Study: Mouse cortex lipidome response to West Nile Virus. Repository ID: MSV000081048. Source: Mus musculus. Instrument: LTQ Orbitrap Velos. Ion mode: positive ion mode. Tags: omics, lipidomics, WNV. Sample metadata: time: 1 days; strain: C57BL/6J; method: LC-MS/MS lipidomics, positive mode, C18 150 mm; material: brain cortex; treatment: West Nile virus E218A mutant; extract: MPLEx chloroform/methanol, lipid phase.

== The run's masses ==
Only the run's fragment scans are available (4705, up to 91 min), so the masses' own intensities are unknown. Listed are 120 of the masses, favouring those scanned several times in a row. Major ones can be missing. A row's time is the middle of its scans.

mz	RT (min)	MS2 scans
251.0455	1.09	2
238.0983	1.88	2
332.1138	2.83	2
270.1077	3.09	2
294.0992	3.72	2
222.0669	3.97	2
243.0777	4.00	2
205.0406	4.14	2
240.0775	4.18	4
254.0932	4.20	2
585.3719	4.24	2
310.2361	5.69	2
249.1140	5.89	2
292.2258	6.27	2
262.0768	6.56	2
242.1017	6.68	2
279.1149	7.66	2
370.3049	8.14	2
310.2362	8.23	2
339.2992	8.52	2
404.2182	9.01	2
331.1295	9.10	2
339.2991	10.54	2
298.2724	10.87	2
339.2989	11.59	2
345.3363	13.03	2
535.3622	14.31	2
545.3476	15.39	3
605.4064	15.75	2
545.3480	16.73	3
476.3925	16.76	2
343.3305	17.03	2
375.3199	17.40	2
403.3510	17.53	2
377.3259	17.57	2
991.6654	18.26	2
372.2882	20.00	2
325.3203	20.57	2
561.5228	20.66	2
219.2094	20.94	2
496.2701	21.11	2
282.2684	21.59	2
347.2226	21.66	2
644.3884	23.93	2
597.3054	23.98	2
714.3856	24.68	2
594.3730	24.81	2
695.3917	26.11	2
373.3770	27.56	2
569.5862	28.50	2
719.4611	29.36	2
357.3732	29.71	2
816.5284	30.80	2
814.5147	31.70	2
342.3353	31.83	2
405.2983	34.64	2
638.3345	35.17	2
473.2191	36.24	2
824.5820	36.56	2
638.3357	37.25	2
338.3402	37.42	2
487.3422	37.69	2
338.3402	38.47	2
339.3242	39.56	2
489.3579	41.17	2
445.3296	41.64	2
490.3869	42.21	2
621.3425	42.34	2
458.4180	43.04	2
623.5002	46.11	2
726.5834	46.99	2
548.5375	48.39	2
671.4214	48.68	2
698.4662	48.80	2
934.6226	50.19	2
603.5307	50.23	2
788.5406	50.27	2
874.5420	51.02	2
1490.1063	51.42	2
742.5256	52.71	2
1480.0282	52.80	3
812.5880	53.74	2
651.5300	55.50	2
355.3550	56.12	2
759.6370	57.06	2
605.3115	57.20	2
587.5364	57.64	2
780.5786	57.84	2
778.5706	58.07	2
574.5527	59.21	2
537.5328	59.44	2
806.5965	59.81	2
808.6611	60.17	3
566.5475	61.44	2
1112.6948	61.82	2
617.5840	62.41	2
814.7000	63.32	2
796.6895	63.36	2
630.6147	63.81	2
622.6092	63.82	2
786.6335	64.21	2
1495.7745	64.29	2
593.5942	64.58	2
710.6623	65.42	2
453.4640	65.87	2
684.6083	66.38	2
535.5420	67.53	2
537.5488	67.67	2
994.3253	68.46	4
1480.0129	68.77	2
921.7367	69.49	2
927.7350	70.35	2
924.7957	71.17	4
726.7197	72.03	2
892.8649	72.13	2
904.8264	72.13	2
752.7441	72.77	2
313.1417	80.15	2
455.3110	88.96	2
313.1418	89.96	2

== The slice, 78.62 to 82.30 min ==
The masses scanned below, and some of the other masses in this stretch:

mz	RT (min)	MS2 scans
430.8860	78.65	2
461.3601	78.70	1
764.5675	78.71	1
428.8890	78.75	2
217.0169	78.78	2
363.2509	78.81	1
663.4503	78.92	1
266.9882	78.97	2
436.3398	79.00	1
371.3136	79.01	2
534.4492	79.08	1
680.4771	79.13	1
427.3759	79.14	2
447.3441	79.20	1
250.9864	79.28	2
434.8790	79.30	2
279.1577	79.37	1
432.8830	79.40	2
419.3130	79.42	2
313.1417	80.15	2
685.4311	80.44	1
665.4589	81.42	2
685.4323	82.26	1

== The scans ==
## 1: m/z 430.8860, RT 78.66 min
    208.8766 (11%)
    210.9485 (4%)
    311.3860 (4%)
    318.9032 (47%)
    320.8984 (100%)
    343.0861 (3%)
Ion formula probably C9H16Cl6O4P+. The selected precursor is its M+2 isotope peak.

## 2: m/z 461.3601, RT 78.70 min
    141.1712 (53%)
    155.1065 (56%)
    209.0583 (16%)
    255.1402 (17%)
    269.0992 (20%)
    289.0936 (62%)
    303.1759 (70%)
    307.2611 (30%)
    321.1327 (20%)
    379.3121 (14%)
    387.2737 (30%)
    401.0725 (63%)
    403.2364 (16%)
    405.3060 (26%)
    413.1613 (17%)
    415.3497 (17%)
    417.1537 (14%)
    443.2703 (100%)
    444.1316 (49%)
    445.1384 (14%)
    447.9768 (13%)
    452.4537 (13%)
Fragments: 307.2611 C20H35O2+, 155.1065 C9H15O2+. Ion formula probably C29H49O4+. Much of the strong signal is not assigned to this ion.

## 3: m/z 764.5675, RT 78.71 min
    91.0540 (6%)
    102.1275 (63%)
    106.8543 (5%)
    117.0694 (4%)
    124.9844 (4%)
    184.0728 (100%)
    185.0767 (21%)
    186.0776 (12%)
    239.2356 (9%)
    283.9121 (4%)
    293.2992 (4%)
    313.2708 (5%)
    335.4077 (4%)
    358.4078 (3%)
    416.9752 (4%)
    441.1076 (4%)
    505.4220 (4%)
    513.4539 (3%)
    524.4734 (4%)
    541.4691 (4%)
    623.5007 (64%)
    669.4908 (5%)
Low-mass fragments fit 102.1275 C6H16N+, 91.0540 C7H7+.

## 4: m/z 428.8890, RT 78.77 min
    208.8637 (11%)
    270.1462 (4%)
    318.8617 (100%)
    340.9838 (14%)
Ion formula C9H16Cl6O4P+; adduct and structure open. A better scan would help confirm this.

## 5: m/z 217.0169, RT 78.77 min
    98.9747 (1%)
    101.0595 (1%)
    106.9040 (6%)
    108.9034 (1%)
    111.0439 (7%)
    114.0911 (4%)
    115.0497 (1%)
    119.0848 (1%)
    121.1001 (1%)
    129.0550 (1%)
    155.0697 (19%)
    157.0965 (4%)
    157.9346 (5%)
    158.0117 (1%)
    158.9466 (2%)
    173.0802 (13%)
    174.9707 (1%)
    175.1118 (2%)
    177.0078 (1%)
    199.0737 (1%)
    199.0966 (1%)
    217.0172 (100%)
Low-mass fragments fit 111.0439 C6H7O2+.

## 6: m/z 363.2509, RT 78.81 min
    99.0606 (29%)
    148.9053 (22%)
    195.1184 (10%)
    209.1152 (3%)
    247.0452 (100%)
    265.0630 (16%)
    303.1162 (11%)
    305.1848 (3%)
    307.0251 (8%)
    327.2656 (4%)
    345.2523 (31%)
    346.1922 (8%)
Ion formula C22H35O4+; adduct and structure open. A better scan would help confirm this. Much of the strong signal is not assigned to this ion.

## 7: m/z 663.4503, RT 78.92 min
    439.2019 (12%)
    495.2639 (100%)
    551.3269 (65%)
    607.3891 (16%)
[M+H]+ of C42H63O4P, probably Tris(2,4-di-tert-butylphenyl)phosphate, CC(C)(C)c1ccc(OP(=O)(Oc2ccc(C(C)(C)C)cc2C(C)(C)C)Oc2ccc(C(C)(C)C)cc2C(C)(C)C)c(C(C)(C)C)c1. Likely class: Organic phosphoric acids and derivatives.
Structure candidates for C42H63O4P [M+H]+, most likely first:
  Tris(2,4-di-tert-butylphenyl)phosphate, CC(C)(C)c1ccc(OP(=O)(Oc2ccc(C(C)(C)C)cc2C(C)(C)C)Oc2ccc(C(C)(C)C)cc2C(C)(C)C)c(C(C)(C)C)c1 0.80
  tris(3,5-ditert-butylphenyl) phosphate, CC(C)(C)c1cc(OP(=O)(Oc2cc(C(C)(C)C)cc(C(C)(C)C)c2)Oc2cc(C(C)(C)C)cc(C(C)(C)C)c2)cc(C(C)(C)C)c1 0.04
  something else 0.16

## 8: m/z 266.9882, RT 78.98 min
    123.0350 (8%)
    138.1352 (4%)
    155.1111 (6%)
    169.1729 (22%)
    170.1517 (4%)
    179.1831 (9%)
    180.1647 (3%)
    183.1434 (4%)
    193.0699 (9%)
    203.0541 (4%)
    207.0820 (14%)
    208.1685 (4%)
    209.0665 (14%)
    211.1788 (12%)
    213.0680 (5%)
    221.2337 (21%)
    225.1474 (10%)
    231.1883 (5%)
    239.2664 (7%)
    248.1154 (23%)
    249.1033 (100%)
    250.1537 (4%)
Likely inorganic or metal-containing ion. A better scan would help confirm this.

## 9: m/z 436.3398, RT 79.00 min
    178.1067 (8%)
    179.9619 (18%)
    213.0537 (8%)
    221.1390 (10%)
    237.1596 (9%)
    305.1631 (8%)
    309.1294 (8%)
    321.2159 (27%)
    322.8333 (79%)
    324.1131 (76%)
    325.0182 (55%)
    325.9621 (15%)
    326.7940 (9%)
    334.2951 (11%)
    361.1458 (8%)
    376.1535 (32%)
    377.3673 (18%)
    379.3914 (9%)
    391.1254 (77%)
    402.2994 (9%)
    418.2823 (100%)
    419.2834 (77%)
Ion formula probably C26H46NO4+. Much of the strong signal is not assigned to this ion.

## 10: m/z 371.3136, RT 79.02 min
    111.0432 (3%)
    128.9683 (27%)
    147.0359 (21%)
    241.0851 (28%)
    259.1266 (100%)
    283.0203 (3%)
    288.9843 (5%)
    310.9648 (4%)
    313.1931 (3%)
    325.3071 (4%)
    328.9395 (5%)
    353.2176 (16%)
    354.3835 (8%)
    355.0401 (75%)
Ion formula C22H43O4+; adduct and structure open. A better scan would help confirm this. Much of the strong signal is not assigned to this ion.

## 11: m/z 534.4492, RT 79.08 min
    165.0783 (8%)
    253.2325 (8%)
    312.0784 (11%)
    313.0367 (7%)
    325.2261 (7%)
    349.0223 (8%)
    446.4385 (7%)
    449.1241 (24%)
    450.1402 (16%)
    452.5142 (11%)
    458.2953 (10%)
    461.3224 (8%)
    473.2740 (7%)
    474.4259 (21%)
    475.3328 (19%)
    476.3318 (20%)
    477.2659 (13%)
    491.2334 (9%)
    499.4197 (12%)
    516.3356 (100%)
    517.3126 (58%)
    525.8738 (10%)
Ion formula probably C33H60NO4+. A better scan would help confirm this. Much of the strong signal is not assigned to this ion.

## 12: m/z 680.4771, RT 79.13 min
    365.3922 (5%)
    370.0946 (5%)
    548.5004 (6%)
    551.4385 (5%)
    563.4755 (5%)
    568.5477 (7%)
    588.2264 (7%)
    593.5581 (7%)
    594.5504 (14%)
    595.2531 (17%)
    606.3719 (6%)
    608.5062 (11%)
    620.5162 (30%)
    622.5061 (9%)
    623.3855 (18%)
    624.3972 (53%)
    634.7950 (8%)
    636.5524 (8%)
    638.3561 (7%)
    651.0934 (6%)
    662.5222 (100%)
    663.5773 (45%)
Ion formula probably C42H67NO4P+. This ion alone may not settle the call. Much of the strong signal is not assigned to this ion.

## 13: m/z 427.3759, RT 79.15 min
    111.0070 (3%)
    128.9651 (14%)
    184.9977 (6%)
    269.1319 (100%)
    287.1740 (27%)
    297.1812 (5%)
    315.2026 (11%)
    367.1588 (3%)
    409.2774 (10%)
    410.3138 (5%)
Ion formula C26H51O4+; adduct and structure open. A better scan would help confirm this. Much of the strong signal is not assigned to this ion.

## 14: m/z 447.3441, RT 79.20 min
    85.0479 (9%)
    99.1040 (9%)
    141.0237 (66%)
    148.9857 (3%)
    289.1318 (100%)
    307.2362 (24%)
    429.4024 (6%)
Ion formula probably C28H47O4+. A better scan would help confirm this. Much of the strong signal is not assigned to this ion.

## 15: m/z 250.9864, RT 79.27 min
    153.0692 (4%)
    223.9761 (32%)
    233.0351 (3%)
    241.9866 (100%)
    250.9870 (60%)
Likely inorganic or metal-containing ion.

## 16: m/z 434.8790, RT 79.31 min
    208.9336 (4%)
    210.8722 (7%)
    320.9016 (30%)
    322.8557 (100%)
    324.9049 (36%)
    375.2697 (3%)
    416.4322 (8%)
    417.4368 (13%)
Likely inorganic or metal-containing ion. A better scan would help confirm this.

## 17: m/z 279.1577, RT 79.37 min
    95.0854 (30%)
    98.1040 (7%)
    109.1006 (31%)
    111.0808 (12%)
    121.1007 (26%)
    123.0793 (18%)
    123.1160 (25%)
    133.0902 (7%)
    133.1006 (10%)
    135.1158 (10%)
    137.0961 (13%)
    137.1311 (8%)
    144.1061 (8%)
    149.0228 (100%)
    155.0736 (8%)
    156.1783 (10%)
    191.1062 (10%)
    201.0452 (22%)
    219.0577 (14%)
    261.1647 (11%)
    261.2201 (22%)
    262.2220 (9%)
Ion C16H23O4+, likely [M+H]+ of C16H22O4; structure open. Likely class: Benzene and substituted derivatives.
Structure candidates for C16H22O4 [M+H]+, most likely first:
  Dibutyl phthalate, CCCCOC(=O)c1ccccc1C(=O)OCCCC 0.09
  Octyl hydrogen phthalate, CCCCCCCCOC(=O)c1ccccc1C(=O)O 0.03
  something else 0.88

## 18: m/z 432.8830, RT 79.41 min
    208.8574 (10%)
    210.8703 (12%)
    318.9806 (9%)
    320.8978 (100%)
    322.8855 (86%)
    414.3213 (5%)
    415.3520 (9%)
Likely inorganic or metal-containing ion. A better scan would help confirm this.

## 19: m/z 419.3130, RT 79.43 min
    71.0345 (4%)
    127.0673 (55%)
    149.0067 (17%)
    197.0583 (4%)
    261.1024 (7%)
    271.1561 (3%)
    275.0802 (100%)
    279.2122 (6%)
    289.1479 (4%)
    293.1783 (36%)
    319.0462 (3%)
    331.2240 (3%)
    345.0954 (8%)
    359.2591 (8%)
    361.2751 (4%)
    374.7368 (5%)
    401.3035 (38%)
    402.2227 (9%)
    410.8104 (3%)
Ion formula probably C26H43O4+. Much of the strong signal is not assigned to this ion.

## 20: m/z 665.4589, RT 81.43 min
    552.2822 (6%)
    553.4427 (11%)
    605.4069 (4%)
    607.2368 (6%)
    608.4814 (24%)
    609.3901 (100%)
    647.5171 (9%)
Ion formula probably C42H64O4P+. The selected precursor is its M+2 isotope peak.

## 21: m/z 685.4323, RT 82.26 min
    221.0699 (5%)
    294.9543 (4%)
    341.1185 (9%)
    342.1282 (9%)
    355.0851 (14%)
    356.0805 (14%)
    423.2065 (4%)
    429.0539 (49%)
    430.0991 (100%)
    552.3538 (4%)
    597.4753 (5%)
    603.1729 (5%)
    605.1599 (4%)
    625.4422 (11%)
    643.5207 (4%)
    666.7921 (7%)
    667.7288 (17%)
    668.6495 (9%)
Ion formula C42H63NaO4P+; adduct and structure open. This ion alone may not settle the call.

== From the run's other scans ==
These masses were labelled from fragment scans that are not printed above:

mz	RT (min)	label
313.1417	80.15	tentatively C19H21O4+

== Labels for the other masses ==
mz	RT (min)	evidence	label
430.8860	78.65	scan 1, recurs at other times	perhaps an isotope peak of C9H16Cl6O4P+ (perhaps background, or a peak's tail)
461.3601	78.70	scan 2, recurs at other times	tentatively C29H49O4+ (the spectrum may be mixed) (perhaps background, or a peak's tail)
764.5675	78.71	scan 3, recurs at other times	unlabelled (perhaps background, or a peak's tail)
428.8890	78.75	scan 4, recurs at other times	probably C9H16Cl6O4P+ (perhaps background, or a peak's tail)
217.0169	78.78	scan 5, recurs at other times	unlabelled (perhaps background, or a peak's tail)
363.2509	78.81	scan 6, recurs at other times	probably C22H35O4+ (the spectrum may be mixed) (perhaps background, or a peak's tail)
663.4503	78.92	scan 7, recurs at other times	likely Tris(2,4-di-tert-butylphenyl)phosphate, C42H63O4P [M+H]+, usually a lab contaminant (perhaps background, or a peak's tail)
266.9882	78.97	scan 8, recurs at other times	probably an inorganic or metal-containing ion (perhaps background, or a peak's tail)
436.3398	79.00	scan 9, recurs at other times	tentatively C26H46NO4+ (the spectrum may be mixed) (perhaps background, or a peak's tail)
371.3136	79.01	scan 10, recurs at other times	probably C22H43O4+ (the spectrum may be mixed) (perhaps background, or a peak's tail)
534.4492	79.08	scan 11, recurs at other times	tentatively C33H60NO4+ (the spectrum may be mixed) (perhaps background, or a peak's tail)
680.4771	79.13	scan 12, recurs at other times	tentatively C42H67NO4P+ (the spectrum may be mixed) (perhaps background, or a peak's tail)
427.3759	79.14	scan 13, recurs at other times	probably C26H51O4+ (the spectrum may be mixed) (perhaps background, or a peak's tail)
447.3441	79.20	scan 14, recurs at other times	tentatively C28H47O4+ (the spectrum may be mixed) (perhaps background, or a peak's tail)
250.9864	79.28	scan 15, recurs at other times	probably an inorganic or metal-containing ion (perhaps background, or a peak's tail)
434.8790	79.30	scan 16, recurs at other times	probably an inorganic or metal-containing ion (perhaps background, or a peak's tail)
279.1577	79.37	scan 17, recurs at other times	probably C16H22O4 [M+H]+ (perhaps background, or a peak's tail)
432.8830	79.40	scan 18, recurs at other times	probably an inorganic or metal-containing ion (perhaps background, or a peak's tail)
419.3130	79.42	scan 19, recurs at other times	tentatively C26H43O4+ (the spectrum may be mixed) (perhaps background, or a peak's tail)
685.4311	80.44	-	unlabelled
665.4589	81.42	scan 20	perhaps an isotope peak of C42H64O4P+
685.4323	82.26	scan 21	probably C42H63NaO4P+